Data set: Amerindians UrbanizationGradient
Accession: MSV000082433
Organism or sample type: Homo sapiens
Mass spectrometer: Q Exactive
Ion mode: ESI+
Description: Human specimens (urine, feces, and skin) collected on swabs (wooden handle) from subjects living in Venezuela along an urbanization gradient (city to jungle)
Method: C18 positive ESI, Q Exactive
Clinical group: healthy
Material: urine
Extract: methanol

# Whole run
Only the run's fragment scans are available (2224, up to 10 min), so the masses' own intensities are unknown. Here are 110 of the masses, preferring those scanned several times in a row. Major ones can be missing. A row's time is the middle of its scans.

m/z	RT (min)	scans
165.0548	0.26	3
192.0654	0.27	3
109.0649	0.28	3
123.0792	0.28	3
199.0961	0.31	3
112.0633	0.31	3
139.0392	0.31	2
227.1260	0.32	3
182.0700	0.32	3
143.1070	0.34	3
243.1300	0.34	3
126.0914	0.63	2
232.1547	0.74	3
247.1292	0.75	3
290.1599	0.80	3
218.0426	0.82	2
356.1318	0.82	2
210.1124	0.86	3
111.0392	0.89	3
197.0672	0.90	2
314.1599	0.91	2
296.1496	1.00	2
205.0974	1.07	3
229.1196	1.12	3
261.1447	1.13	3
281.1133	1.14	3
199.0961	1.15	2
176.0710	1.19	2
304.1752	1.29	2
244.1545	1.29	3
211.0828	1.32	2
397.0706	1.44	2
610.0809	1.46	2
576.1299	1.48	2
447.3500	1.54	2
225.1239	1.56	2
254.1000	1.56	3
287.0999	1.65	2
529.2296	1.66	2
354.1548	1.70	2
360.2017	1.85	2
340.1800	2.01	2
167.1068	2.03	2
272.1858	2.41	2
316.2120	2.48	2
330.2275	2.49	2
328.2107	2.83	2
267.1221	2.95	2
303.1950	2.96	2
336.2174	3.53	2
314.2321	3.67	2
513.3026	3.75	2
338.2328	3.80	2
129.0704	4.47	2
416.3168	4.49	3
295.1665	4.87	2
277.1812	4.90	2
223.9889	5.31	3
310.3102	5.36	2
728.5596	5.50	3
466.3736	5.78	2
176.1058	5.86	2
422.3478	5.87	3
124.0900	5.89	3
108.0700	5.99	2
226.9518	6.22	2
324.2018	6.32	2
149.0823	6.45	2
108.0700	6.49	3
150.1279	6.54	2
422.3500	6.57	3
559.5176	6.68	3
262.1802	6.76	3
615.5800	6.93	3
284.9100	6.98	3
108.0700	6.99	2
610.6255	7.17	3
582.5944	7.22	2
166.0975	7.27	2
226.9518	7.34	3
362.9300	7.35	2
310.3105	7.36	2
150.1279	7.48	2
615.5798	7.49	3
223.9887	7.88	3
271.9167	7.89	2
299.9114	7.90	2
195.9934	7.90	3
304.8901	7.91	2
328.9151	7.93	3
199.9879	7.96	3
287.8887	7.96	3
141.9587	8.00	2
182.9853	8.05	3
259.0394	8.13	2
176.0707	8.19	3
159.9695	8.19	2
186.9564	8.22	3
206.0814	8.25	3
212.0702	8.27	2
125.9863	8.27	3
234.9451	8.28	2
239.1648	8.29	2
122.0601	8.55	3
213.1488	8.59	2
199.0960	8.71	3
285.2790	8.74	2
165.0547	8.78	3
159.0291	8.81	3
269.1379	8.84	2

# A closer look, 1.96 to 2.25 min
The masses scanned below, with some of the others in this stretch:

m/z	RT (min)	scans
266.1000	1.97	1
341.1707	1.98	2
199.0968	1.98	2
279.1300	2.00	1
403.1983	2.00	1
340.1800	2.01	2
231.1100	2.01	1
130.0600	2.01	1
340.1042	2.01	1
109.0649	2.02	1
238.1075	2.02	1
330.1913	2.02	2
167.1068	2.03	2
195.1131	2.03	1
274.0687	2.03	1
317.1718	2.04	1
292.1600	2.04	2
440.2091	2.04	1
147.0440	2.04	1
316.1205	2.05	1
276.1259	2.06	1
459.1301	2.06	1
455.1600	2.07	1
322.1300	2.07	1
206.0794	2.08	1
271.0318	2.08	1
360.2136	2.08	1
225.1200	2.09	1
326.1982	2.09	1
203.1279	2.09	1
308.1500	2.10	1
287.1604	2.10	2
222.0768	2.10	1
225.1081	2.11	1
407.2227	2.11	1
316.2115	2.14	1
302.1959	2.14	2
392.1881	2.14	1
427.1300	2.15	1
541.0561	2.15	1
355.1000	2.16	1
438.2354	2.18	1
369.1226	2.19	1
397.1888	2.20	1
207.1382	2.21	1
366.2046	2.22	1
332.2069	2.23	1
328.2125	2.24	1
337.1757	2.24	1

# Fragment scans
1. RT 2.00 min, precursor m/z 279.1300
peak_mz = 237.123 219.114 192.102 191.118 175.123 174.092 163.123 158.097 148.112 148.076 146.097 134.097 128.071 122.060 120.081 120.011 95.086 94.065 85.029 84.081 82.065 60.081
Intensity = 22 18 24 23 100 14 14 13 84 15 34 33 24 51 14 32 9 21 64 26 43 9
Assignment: Fragments with one fitting formula: 163.123 C10H15N2+, 148.112 C10H14N+, 134.097 C9H12N+, 120.081 C8H10N+, 95.086 C7H11+, 94.065 C6H8N+, 85.029 C4H5O2+, 84.081 C5H10N+, 82.065 C5H8N+, 60.081 C3H10N+. No confident formula. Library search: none.

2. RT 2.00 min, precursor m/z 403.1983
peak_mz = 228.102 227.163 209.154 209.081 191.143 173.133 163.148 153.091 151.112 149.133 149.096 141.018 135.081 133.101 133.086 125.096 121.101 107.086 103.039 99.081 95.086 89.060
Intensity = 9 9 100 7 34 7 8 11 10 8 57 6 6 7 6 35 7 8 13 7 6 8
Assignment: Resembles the [M+H]+ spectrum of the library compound (CC(=O)CCC1=C(C)C(OC2OC(CO)C(O)C(O)C2O)C(O)CC1(C)C, m/z 389.2170); the precursor differs by +O -H2. So [M+H]+ of C19H30O9. The scaffold is a hypothesis.
Peak assignments:
- 95.086 C7H11+
- 99.081 C6H11O+
- 107.086 C8H11+
- 121.101 C9H13+
- 125.096 C8H13O+
- 133.101 C10H13+
- 135.081 C9H11O+
- 141.018 C6H5O4+
- 149.096 C10H13O+
- 149.133 C11H17+
- 151.112 C10H15O+
- 153.091 C9H13O2+
- 163.148 C12H19+
- 173.133 C13H17+
- 191.143 C13H19O+
- 209.154 C13H21O2+
- 227.163 C13H23O3+

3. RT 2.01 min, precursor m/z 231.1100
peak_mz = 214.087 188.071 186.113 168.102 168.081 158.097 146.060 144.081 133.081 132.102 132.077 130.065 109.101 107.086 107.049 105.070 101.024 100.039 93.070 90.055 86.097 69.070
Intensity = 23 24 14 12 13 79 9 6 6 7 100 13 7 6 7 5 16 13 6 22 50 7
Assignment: Tentative composition C13H15N2O2+.

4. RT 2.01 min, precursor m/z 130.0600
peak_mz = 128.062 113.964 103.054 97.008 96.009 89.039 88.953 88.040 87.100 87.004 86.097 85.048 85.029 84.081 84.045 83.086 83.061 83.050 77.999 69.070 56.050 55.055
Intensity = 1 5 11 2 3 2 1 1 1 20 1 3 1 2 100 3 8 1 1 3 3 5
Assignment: Fragments with one fitting formula: 84.045 C4H6NO+, 83.061 C4H7N2+. No confident formula. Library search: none.

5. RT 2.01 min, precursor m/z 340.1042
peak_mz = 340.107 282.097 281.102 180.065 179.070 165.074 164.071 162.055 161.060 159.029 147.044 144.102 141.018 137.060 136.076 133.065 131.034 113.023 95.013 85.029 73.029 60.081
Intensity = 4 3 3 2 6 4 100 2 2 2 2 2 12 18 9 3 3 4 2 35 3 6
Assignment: C15H18NO8+; most likely C15H17NO8 as [M+H]+. No structure assigned. Class: Organooxygen compounds.
Peak assignments:
- 60.081 C3H10N+
- 85.029 C4H5O2+
- 113.023 C5H5O3+
- 136.076 C8H10NO+
- 137.060 C8H9O2+
- 141.018 C6H5O4+
- 164.071 C9H10NO2+
- 179.070 C10H11O3+
- 340.107 precursor
Chance of each structure for C15H17NO8 [M+H]+:
- O=C1CCc2cc(OC3OC(C(=O)O)C(O)C(O)C3O)ccc2N1 (0.26)
- C=CC(=O)Nc1ccc(OC2OC(C(=O)O)C(O)C(O)C2O)cc1 (0.04)
- 5-Hydroxy-6-methoxyindole glucuronide, COc1cc2[nH]ccc2cc1OC1OC(C(=O)O)C(O)C(O)C1O (0.04)
- not listed (0.66)

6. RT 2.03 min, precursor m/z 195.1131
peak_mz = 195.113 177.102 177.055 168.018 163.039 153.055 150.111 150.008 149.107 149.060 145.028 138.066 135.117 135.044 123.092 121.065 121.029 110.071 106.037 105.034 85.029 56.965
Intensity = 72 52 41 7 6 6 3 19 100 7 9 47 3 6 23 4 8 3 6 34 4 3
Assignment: C10H15N2O2+; most likely C10H14N2O2 as [M+H]+. No structure assigned.
Peak assignments:
- 105.034 C7H5O+
- 121.029 C7H5O2+
- 121.065 C8H9O+
- 123.092 C7H11N2+
- 135.044 C8H7O2+
- 149.060 C9H9O2+
- 149.107 C9H13N2+
- 177.102 C10H13N2O+
- 195.113 precursor

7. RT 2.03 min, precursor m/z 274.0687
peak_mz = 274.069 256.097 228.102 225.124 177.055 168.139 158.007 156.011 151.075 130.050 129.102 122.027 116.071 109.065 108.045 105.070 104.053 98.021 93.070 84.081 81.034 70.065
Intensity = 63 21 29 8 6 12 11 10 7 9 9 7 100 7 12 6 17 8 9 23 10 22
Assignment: C12H13NNaO5+; most likely C12H13NO5 as [M+Na]+. No structure assigned. This ion alone may not settle the call.
Peak assignments:
- 70.065 C4H8N+
- 81.034 C5H5O+
- 84.081 C5H10N+
- 93.070 C7H9+
- 98.021 C2H5NNaO2+
- 105.070 C8H9+
- 108.045 C6H6NO+
- 109.065 C7H9O+
- 116.071 C5H10NO2+
- 130.050 C5H8NO3+
- 151.075 C9H11O2+
- 158.007 C3H5NNaO5+
- 177.055 C10H9O3+
- 274.069 precursor

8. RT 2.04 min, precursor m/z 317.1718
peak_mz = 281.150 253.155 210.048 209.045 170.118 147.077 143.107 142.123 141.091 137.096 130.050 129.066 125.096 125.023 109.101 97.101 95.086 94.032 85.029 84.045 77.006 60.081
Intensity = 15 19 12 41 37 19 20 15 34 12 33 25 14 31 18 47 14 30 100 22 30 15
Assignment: C14H25N2O6+; most likely C14H24N2O6 as [M+H]+. No structure assigned. Class: Carboxylic acids and derivatives.
Peak assignments:
- 60.081 C3H10N+
- 84.045 C4H6NO+
- 85.029 C4H5O2+
- 95.086 C7H11+
- 97.101 C7H13+
- 109.101 C8H13+
- 125.023 C6H5O3+
- 125.096 C8H13O+
- 129.066 C5H9N2O2+
- 130.050 C5H8NO3+
- 137.096 C9H13O+
- 141.091 C8H13O2+
- 142.123 C8H16NO+
- 143.107 C8H15O2+
- 147.077 C5H11N2O3+
- 170.118 C9H16NO2+
- 253.155 C13H21N2O3+
- 281.150 C14H21N2O4+

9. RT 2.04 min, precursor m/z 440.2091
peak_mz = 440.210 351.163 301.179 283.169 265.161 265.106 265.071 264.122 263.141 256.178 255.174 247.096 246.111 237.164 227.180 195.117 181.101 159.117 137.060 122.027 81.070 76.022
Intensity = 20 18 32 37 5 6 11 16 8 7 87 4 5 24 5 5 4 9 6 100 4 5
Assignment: Tentative composition C22H34NO6S+.
Peak assignments:
- 76.022 C2H6NS+
- 81.070 C6H9+
- 122.027 C3H8NO2S+
- 137.060 C8H9O2+
- 159.117 C12H15+
- 181.101 C14H13+
- 195.117 C15H15+
- 227.180 C17H23+
- 237.164 C18H21+
- 246.111 C14H16NO3+
- 247.096 C14H15O4+
- 255.174 C18H23O+
- 265.071 C13H13O6+
- 265.106 C14H17O5+
- 265.161 C19H21O+
- 283.169 C19H23O2+
- 301.179 C19H25O3+
- 351.163 C19H27O4S+
- 440.210 precursor

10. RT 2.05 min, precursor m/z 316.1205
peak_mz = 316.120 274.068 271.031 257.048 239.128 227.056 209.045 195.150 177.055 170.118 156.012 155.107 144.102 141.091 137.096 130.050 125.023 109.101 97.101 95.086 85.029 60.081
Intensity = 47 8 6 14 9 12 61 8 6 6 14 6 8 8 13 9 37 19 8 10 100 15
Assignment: C14H22NO5S+; most likely C14H22NO5S as [M]+. No structure assigned.
Peak assignments:
- 60.081 C3H10N+
- 85.029 C4H5O2+
- 95.086 C7H11+
- 97.101 C7H13+
- 109.101 C8H13+
- 125.023 C6H5O3+
- 130.050 C5H8NO3+
- 137.096 C9H13O+
- 141.091 C8H13O2+
- 144.102 C7H14NO2+
- 155.107 C9H15O2+
- 156.012 C6H6NO2S+
- 170.118 C9H16NO2+
- 177.055 C10H9O3+
- 209.045 C10H9O5+
- 239.128 C13H19O4+
- 257.048 C11H13O5S+
- 316.120 precursor
Chance of each structure for C14H22NO5S [M]+:
- CSCc1ccc(C(=O)OC(CC(=O)O)C[N+](C)(C)C)o1 (in silico) (0.19)
- not listed (0.81)

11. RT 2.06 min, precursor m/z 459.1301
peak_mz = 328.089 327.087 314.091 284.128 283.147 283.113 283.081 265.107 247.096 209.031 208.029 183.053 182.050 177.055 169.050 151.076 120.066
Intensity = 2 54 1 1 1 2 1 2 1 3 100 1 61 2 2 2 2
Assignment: [M+H]+ of C16H22N6O8S, probably CSc1nc(NC(=O)NC(C(=O)O)C(C)O)c2ncn(C3OC(CO)C(O)C3O)c2n1. Class: Purine nucleosides.
Peak assignments:
- 182.050 C6H8N5S+
- 208.029 C7H6N5OS+
- 327.087 C11H15N6O4S+ from *n1cnc2c(NC(=O)NC(C(=O)O)C(C)O)nc(SC)nc21
Chance of each structure for C16H22N6O8S [M+H]+:
- CSc1nc(NC(=O)NC(C(=O)O)C(C)O)c2ncn(C3OC(CO)C(O)C3O)c2n1 (0.74)
- not listed (0.26)

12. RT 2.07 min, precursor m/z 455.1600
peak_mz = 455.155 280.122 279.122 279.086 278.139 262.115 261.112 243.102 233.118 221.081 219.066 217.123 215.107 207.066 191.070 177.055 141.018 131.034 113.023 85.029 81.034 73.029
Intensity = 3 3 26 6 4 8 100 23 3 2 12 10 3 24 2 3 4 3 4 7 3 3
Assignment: Fragments with one fitting formula: 85.029 C4H5O2+. Formula candidates: C19H27N4O7S+ 0.39; C20H28N2O8P+ 0.09. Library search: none.

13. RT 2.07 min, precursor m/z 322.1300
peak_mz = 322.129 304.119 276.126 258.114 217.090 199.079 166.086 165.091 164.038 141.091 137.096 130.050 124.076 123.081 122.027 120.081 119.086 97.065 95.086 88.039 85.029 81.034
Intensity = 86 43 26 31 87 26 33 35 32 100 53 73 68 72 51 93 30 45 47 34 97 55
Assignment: Neutral losses: H2O to 304.119, CH2O2 to 276.126, CH2O2 + H2O to 258.114. Fragments with one fitting formula: 130.050 C5H8NO3+, 123.081 C8H11O+, 120.081 C8H10N+, 119.086 C9H11+, 97.065 C6H9O+, 95.086 C7H11+, 88.039 C3H6NO2+, 85.029 C4H5O2+, 81.034 C5H5O+. No confident formula. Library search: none.

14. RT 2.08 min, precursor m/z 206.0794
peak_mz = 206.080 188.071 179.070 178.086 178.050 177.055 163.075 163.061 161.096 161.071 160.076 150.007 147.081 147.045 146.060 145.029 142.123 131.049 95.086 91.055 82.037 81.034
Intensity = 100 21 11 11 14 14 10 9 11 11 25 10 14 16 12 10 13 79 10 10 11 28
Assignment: The ion is C9H13NNaO3+. This ion alone may not settle the call.

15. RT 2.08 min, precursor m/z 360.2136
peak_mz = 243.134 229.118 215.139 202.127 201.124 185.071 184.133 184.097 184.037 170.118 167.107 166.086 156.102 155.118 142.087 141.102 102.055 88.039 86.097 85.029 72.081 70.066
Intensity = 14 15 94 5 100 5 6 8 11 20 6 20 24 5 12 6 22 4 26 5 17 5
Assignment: C16H30N3O6+; most likely C16H29N3O6 as [M+H]+. No structure assigned.
Peak assignments:
- 70.066 C4H8N+
- 72.081 C4H10N+
- 85.029 C4H5O2+
- 86.097 C5H12N+
- 88.039 C3H6NO2+
- 102.055 C4H8NO2+
- 141.102 C7H13N2O+
- 142.087 C7H12NO2+
- 155.118 C8H15N2O+
- 156.102 C8H14NO2+
- 166.086 C9H12NO2+
- 167.107 C10H15O2+
- 170.118 C9H16NO2+
- 184.037 C8H8O5+•
- 184.097 C9H14NO3+
- 184.133 C10H18NO2+
- 185.071 C11H9N2O+
- 201.124 C9H17N2O3+
- 215.139 C10H19N2O3+
- 229.118 C10H17N2O4+
- 243.134 C11H19N2O4+

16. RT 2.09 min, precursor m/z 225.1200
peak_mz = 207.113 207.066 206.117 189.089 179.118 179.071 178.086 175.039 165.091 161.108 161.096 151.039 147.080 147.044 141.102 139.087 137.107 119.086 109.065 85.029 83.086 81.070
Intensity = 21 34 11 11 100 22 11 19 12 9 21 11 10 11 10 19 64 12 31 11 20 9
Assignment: Fragments with one fitting formula: 85.029 C4H5O2+, 83.086 C6H11+, 81.070 C6H9+. No confident formula. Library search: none.

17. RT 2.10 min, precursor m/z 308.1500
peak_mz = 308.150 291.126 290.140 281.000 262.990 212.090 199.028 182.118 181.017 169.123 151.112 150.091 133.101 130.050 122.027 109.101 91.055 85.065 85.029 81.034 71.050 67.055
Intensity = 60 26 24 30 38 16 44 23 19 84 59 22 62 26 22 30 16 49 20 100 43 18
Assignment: Tentative composition C16H22NO5+. This scan alone may not settle the call.
Peak assignments:
- 67.055 C5H7+
- 71.050 C4H7O+
- 81.034 C5H5O+
- 85.029 C4H5O2+
- 85.065 C5H9O+
- 91.055 C7H7+
- 109.101 C8H13+
- 130.050 C5H8NO3+
- 133.101 C10H13+
- 150.091 C9H12NO+
- 151.112 C10H15O+
- 169.123 C10H17O2+
- 182.118 C10H16NO2+
- 290.140 C16H20NO4+
- 308.150 precursor

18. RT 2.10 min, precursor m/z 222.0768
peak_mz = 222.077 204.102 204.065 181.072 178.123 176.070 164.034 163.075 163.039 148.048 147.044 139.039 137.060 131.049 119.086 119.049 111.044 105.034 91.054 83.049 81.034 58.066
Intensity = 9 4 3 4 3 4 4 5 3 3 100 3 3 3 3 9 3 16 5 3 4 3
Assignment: The ion is C11H12NO4+.
Peak assignments:
- 81.034 C5H5O+
- 91.054 C7H7+
- 105.034 C7H5O+
- 119.049 C8H7O+
- 147.044 C9H7O2+
- 163.075 C10H11O2+
- 164.034 C8H6NO3+
- 222.077 precursor

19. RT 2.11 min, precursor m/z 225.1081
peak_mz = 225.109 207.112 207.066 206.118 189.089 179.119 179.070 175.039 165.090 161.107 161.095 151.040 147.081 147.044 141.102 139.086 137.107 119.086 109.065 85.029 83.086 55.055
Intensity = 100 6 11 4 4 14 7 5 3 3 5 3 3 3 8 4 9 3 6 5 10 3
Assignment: Fragments with one fitting formula: 85.029 C4H5O2+, 83.086 C6H11+, 55.055 C4H7+. No confident formula. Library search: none.

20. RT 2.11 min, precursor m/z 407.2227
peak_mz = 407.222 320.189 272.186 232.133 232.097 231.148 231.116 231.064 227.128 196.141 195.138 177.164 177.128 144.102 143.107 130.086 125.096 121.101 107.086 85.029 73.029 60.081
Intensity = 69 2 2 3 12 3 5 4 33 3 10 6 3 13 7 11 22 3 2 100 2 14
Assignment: C18H35N2O6S+; most likely C18H34N2O6S as [M+H]+. No structure assigned.
Peak assignments:
- 60.081 C3H10N+
- 85.029 C4H5O2+
- 125.096 C8H13O+
- 130.086 C6H12NO2+
- 143.107 C8H15O2+
- 144.102 C7H14NO2+
- 177.164 C13H21+
- 195.138 C12H19O2+
- 227.128 C12H19O4+
- 231.064 C5H15N2O6S+
- 231.116 C10H19N2O2S+
- 407.222 precursor
Chance of each structure for C18H34N2O6S [M+H]+:
- CCCCCC(CC(=O)OC(CC(=O)[O-])C[N+](C)(C)C)SCC(N)C(=O)O (in silico) (0.19)
- not listed (0.81)

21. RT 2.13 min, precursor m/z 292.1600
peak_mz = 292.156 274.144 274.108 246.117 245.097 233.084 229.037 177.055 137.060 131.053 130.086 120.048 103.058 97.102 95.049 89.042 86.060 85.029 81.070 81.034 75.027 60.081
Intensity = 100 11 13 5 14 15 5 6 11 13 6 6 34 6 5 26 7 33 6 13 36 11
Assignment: Fragments with one fitting formula: 97.102 C7H13+, 86.060 C4H8NO+, 85.029 C4H5O2+, 81.070 C6H9+, 81.034 C5H5O+, 60.081 C3H10N+. No confident formula. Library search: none.

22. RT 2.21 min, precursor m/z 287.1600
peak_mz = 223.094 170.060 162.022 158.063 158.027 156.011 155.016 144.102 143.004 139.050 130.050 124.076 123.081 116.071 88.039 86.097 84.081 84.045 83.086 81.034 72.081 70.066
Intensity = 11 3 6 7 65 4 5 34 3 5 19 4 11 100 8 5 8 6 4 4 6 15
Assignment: C13H23N2O5+; most likely C13H22N2O5 as [M+H]+. No structure assigned. Class: Carboxylic acids and derivatives.
Peak assignments:
- 70.066 C4H8N+
- 72.081 C4H10N+
- 84.045 C4H6NO+
- 84.081 C5H10N+
- 86.097 C5H12N+
- 88.039 C3H6NO2+
- 116.071 C5H10NO2+
- 123.081 C8H11O+
- 124.076 C7H10NO+
- 130.050 C5H8NO3+
- 139.050 C6H7N2O2+
- 144.102 C7H14NO2+
Chance of each structure for C13H22N2O5 [M+H]+:
- CC(O)C(=O)NC(C(=O)N1CCCC1C(=O)O)C(C)C (in silico) (0.13)
- not listed (0.87)

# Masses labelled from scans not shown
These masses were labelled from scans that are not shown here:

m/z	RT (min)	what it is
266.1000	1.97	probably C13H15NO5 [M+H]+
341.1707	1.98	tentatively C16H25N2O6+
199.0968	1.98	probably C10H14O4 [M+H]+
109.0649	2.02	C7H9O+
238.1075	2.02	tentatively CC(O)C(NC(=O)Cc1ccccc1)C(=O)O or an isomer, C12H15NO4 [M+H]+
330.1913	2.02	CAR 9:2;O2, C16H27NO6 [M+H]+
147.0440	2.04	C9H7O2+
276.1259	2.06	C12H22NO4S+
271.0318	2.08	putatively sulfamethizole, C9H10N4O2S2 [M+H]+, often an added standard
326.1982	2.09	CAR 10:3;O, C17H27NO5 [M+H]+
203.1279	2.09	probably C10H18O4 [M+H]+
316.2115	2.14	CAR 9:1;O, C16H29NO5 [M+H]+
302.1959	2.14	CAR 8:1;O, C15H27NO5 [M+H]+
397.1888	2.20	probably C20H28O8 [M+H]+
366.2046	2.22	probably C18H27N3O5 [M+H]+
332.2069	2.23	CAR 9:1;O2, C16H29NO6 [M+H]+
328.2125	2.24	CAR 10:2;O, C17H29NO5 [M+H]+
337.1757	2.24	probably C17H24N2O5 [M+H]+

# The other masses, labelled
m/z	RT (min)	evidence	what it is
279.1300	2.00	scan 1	unassigned
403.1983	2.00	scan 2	probably C19H30O9 [M+H]+
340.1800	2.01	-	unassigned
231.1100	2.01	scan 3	tentatively C13H15N2O2+
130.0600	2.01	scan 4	unassigned
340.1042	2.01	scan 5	probably C15H17NO8 [M+H]+
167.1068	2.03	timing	probably [M+H-2H2O]+ of the molecule that gives 203.1279 (C10H18O4)
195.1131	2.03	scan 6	probably C10H14N2O2 [M+H]+
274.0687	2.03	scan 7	probably C12H13NO5 [M+Na]+
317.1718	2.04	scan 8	probably C14H24N2O6 [M+H]+
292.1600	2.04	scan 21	unassigned
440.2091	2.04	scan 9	tentatively C22H34NO6S+
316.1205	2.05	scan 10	probably C14H22NO5S [M]+
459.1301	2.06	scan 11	likely CSc1nc(NC(=O)NC(C(=O)O)C(C)O)c2ncn(C3OC(CO)C(O)C3O)c2n1, C16H22N6O8S [M+H]+
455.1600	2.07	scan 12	unassigned
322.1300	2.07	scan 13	unassigned
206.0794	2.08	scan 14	probably C9H13NNaO3+
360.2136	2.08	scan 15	probably C16H29N3O6 [M+H]+
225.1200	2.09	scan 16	unassigned
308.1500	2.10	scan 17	tentatively C16H22NO5+
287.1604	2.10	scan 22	probably C13H22N2O5 [M+H]+
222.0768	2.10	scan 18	C11H12NO4+
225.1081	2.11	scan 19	unassigned
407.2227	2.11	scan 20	probably C18H34N2O6S [M+H]+
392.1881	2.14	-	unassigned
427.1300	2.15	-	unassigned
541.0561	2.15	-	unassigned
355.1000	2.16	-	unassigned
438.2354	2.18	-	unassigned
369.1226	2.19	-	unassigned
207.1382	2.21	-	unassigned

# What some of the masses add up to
- At 2.09 min, 2 masses probably come from one molecule, C10H18O4: 203.1279 [M+H]+ and 167.1068 [M+H-2H2O]+.